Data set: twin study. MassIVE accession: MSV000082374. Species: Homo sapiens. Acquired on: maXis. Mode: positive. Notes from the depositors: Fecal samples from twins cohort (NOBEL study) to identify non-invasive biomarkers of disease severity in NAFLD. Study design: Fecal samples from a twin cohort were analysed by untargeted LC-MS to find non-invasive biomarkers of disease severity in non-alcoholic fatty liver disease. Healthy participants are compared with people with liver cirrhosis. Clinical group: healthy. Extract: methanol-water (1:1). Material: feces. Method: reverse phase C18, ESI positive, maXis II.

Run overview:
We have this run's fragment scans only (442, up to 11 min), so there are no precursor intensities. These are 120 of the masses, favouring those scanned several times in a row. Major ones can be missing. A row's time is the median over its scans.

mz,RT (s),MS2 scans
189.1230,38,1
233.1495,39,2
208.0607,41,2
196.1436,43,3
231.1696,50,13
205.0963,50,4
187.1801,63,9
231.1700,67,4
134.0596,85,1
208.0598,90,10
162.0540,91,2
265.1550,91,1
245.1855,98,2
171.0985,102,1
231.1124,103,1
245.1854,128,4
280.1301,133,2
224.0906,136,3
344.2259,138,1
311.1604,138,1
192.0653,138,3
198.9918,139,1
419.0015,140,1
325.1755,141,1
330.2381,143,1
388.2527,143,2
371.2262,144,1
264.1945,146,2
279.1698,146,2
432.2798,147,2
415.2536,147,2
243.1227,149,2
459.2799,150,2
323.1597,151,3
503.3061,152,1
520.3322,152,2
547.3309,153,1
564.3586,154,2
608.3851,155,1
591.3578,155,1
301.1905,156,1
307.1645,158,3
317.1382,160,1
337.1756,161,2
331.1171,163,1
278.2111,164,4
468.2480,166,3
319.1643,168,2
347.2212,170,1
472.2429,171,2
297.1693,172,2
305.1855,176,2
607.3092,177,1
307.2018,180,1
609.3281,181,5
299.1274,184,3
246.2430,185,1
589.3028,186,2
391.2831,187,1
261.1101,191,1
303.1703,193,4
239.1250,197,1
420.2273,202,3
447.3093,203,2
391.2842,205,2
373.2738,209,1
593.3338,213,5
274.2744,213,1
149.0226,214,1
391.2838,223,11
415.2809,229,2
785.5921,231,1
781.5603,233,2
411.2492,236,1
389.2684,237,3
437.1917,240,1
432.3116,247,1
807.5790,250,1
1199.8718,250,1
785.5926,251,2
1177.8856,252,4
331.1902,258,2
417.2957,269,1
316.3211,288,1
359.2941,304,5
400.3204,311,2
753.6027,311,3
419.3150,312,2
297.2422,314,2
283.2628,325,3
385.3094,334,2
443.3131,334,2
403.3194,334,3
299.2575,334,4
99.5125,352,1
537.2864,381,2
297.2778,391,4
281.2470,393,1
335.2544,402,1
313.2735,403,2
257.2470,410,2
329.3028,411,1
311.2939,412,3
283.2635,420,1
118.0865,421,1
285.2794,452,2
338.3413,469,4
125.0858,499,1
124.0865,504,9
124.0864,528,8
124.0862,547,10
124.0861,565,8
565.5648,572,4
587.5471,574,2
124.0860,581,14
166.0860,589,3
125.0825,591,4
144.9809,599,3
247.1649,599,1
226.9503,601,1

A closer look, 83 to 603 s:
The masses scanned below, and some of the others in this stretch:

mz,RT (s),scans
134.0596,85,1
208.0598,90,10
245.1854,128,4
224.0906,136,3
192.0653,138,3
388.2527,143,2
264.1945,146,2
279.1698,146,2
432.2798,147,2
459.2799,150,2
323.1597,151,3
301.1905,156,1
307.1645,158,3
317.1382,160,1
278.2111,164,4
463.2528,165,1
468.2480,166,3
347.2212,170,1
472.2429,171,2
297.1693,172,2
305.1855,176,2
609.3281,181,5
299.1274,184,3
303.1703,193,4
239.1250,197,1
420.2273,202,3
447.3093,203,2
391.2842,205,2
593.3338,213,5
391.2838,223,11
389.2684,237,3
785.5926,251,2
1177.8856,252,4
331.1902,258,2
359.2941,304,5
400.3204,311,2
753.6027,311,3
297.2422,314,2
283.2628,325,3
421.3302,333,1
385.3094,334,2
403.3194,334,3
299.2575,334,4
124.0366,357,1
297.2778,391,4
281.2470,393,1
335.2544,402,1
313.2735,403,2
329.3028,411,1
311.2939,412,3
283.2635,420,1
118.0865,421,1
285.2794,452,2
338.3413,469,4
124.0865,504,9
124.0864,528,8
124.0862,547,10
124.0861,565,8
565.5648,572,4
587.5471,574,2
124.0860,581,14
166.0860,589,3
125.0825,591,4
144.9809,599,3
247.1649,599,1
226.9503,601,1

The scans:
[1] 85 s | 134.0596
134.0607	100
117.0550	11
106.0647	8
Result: Likely formula C8H7NO ([M+H]+, ion C8H8NO+).

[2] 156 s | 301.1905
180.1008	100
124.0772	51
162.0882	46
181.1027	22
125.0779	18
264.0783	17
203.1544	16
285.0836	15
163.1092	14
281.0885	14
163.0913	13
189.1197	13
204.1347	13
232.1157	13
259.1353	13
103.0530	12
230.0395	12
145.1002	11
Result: Ion formula probably C18H25N2O2+. Some main peaks are unassigned, so the spectrum may be mixed.

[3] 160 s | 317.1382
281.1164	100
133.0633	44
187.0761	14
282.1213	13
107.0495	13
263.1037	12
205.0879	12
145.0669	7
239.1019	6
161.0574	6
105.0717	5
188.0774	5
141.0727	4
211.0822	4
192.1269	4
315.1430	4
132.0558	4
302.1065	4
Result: Ion formula probably C18H21O5+. A better scan would help confirm this. Estimated probability 0.81.
Fragment ions: 107.0495 = C7H7O+ | 281.1164 = C18H17O3+ (2 H2O lost)

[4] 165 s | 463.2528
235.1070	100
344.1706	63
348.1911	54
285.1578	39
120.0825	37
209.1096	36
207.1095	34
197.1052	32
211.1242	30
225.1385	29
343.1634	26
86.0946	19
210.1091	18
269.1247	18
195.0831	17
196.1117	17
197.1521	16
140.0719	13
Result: Ion formula probably C23H35N4O6+. A better scan would help confirm this. Estimated probability 0.72.
Fragment ions: 196.1117 = C14H14N+ | 197.1052 = C10H15NO3+• | 225.1385 = C15H17N2+ | 235.1070 = C12H15N2O3+ | 343.1634 = C19H23N2O4+ (C4H12N2O2 lost) | 348.1911 = C18H26N3O4+ (C5H9NO2 lost)

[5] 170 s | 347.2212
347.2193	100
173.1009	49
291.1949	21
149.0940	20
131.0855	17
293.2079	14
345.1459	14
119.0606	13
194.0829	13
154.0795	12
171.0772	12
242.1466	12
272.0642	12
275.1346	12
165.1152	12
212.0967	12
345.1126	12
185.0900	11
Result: Ion formula probably C21H31O4+. Some main peaks are unassigned, so the spectrum may be mixed.

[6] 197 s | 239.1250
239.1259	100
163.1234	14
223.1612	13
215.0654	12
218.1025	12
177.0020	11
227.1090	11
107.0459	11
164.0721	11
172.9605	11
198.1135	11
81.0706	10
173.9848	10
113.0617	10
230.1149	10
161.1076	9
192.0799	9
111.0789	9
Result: Ion formula C11H20NaO4+; adduct and structure open. Another ion of the same compound would help confirm this.

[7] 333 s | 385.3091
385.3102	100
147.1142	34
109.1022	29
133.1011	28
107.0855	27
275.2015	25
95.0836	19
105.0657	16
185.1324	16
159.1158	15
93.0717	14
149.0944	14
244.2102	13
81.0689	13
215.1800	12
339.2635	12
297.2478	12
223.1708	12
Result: Ion formula C26H41O2+; adduct and structure open.

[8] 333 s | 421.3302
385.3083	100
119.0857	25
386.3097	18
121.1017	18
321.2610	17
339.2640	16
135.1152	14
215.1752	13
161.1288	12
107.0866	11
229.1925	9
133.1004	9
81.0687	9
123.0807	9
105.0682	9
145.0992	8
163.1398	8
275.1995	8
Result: Ion formula probably C26H45O4+. A better scan would help confirm this. Estimated probability 0.78.
Fragment ions: 81.0687 = C6H9+ | 119.0857 = C9H11+ | 121.1017 = C9H13+ | 123.0807 = C8H11O+ | 133.1004 = C10H13+ | 275.1995 = C18H27O2+ (C8H18O2 lost) | 385.3083 = C26H41O2+ (2 H2O lost)
Possible structures for C26H44O4 [M+H]+ (probability): 0.05 CCOC(=O)CCC(C)C1CCC2C3CCC4CC(O)CCC4(C)C3CC(O)C12C | 0.03 Obeticholic acid, CCC1C(O)C2C3CCC(C(C)CCC(=O)O)C3(C)CCC2C2(C)CCC(O)CC12 | 0.03 COC(=O)CCC(C)C1CCC2C3C(CCC12C)C1(C)CCC(O)CC1CC3(C)O | 0.03 CCOC(=O)CCC(C)C1CCC2C3C(O)CC4CC(O)CCC4(C)C3CCC12C | 0.86 none of these

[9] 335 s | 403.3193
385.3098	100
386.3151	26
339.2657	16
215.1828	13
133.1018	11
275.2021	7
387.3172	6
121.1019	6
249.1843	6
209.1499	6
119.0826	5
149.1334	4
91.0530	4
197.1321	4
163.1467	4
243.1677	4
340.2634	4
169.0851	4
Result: Ion formula C26H43O3+; adduct and structure open. A better scan would help confirm this. Estimated probability 0.98.
Fragment ions: 133.1018 = C10H13+ | 249.1843 = C16H25O2+ (C10H18O lost) | 385.3098 = C26H41O2+ (H2O lost)

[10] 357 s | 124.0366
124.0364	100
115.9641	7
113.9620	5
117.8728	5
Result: Likely inorganic or metal-containing ion. A better scan would help confirm this. Estimated probability 0.63.

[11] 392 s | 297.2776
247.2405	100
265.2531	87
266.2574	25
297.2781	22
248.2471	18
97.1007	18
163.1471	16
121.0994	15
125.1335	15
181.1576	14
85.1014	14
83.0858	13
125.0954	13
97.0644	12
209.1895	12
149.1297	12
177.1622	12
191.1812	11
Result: Likely formula C19H36O2 ([M+H]+, ion C19H37O2+). Estimated probability 0.81. Likely class: Fatty Acyls.
Fragment ions: 83.0858 = C6H11+ | 85.1014 = C6H13+ | 97.0644 = C6H9O+ | 97.1007 = C7H13+ | 125.0954 = C8H13O+ (C11H24O lost) | 163.1471 = C12H19+ | 181.1576 = C12H21O+ (C7H16O lost) | 209.1895 = C14H25O+ (C5H12O lost) | 247.2405 = C18H31+ | 297.2781 = C19H37O2+ precursor

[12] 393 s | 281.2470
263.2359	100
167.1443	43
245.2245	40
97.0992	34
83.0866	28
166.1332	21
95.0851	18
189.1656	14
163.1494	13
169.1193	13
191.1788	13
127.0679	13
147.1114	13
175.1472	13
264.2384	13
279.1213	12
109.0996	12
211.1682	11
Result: Probably FA 18:2, C18H32O2, as [M+H]+.

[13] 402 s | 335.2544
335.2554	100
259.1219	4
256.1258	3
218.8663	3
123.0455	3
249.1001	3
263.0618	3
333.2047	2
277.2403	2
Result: Ion formula probably C19H36NaO3+. Another ion of the same compound would help confirm this.

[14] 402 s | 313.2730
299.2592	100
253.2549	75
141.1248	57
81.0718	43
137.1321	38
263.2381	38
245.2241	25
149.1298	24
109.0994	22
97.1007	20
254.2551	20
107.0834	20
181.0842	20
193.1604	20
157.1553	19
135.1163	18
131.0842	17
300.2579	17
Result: Ion formula probably C19H37O3+. Some main peaks are unassigned, so the spectrum may be mixed.

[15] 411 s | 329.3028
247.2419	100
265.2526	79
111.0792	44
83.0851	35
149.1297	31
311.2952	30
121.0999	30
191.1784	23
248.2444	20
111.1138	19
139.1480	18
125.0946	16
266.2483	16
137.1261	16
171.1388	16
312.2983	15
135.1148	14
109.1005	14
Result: Low-mass fragments fit 109.1005 C8H13+, 83.0851 C6H11+.

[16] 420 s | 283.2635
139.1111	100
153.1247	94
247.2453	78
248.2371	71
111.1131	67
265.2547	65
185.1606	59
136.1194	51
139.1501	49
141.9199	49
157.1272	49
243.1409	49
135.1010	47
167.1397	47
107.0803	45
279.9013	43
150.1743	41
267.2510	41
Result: Ion formula probably C18H35O2+. A better scan would help confirm this. Some main peaks are unassigned, so the spectrum may be mixed.

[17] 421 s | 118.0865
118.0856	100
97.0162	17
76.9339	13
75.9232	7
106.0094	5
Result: Ion formula probably C5H12NO2+. A better scan would help confirm this.

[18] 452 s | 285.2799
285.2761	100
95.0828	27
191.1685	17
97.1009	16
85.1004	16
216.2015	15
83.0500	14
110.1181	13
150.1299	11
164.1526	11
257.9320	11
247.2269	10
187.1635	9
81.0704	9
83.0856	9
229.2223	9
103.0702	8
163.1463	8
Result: Low-mass fragments fit 97.1009 C7H13+, 83.0856 C6H11+.

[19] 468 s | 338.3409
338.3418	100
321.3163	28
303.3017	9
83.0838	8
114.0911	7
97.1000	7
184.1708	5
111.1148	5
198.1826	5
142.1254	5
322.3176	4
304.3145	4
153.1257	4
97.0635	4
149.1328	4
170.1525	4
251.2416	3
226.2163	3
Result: Ion formula C22H44NO+; adduct and structure open.

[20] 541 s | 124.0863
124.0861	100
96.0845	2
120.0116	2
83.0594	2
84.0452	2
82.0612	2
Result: Ion formula C6H10N3+; adduct and structure open. A better scan would help confirm this.

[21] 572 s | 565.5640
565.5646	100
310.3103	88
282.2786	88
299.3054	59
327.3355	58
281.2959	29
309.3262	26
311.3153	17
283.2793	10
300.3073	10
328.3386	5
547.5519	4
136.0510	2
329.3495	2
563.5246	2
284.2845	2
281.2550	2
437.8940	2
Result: [M+H]+ of C36H72N2O2; probably N-[2-(hexadecanoylamino)ethyl]octadecanamide, CCCCCCCCCCCCCCCCCC(=O)NCCNC(=O)CCCCCCCCCCCCCCC or a near isomer. Estimated probability 0.72. Likely class: Fatty Acyls.
Fragment ions: 282.2786 = C18H36NO+ | 299.3054 = C18H39N2O+ | 309.3262 = C20H41N2+ | 310.3103 = C20H40NO+ | 327.3355 = C20H43N2O+ | 565.5646 = C36H73N2O2+ precursor

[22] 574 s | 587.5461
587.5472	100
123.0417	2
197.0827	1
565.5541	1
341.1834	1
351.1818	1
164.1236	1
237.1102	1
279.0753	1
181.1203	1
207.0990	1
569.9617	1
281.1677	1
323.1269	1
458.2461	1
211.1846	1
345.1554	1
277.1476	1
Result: Elutes with scan 21, and the two masses fit one molecule, C36H72N2O2, as [M+H]+ there and [M+Na]+ here. So this ion is probably C36H72N2NaO2+.

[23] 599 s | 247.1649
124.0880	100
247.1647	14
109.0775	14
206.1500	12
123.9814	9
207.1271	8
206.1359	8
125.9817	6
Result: The ion at 124.0880 would be the monomer if this is a proton-bound dimer. Candidate ion formulas, none certain: C11H23N2O4+ 0.12.

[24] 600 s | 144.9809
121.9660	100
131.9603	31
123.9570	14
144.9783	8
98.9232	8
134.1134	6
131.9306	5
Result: Likely inorganic or metal-containing ion. Estimated probability 0.80.

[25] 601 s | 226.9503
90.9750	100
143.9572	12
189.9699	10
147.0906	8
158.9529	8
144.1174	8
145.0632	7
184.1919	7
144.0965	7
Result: Likely salt cluster ion. A better scan would help confirm this. Estimated probability 0.94.

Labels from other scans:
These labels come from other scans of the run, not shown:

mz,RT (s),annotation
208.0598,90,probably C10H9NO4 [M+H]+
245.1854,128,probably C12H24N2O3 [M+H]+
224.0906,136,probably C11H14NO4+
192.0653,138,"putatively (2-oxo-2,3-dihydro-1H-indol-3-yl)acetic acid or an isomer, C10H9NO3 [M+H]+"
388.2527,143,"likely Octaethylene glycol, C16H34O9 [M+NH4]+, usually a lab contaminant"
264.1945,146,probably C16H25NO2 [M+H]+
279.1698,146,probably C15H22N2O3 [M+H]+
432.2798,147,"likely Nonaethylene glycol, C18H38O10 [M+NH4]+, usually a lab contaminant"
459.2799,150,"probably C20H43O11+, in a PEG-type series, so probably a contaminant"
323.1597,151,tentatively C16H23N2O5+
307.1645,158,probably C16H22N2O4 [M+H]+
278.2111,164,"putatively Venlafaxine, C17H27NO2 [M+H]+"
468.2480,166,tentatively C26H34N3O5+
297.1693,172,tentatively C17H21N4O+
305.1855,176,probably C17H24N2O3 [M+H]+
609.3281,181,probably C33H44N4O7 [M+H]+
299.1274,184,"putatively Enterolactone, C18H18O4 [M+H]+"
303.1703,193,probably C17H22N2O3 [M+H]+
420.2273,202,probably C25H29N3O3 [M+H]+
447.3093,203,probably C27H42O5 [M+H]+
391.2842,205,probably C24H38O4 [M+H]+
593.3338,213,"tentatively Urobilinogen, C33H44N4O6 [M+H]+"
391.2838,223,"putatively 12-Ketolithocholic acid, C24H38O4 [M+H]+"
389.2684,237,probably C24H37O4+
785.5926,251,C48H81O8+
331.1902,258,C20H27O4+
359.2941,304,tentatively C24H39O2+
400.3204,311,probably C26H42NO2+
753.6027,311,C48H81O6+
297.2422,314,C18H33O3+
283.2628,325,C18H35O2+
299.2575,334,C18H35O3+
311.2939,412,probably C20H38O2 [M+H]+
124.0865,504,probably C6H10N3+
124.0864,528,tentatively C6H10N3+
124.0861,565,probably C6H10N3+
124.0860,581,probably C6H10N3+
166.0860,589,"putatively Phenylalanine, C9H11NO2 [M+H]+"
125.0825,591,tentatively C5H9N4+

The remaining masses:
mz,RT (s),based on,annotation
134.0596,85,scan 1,probably C8H7NO [M+H]+
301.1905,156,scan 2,tentatively C18H25N2O2+ (the spectrum may be mixed)
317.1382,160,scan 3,tentatively C18H21O5+
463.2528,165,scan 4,tentatively C23H35N4O6+
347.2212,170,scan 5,tentatively C21H31O4+ (the spectrum may be mixed)
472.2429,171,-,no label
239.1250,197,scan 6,probably C11H20NaO4+
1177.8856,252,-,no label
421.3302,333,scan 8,tentatively C26H45O4+
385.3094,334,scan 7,probably C26H41O2+
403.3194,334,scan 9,probably C26H43O3+
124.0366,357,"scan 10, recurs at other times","probably an inorganic or metal-containing ion (perhaps background, or a peak's tail)"
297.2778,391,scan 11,probably C19H36O2 [M+H]+
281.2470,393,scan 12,"likely FA 18:2, C18H32O2 [M+H]+"
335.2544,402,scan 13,tentatively C19H36NaO3+
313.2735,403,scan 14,tentatively C19H37O3+ (the spectrum may be mixed)
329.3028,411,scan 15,no label
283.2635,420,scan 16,tentatively C18H35O2+ (the spectrum may be mixed)
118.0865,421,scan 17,tentatively C5H12NO2+
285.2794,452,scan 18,no label
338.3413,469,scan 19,probably C22H44NO+
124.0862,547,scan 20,probably C6H10N3+
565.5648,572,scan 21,"likely N-[2-(hexadecanoylamino)ethyl]octadecanamide or an isomer, C36H72N2O2 [M+H]+, usually a lab contaminant"
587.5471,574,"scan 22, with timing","probably [M+Na]+ of the molecule that gives 565.5648 (likely N-[2-(hexadecanoylamino)ethyl]octadecanamide or an isomer), usually a lab contaminant"
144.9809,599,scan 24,probably an inorganic or metal-containing ion
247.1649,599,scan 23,no label
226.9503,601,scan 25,probably a salt cluster ion

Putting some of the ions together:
- At 572 s, 2 masses probably come from one molecule, likely N-[2-(hexadecanoylamino)ethyl]octadecanamide or an isomer (C36H72N2O2), usually a lab contaminant: 565.5648 [M+H]+ and 587.5471 [M+Na]+.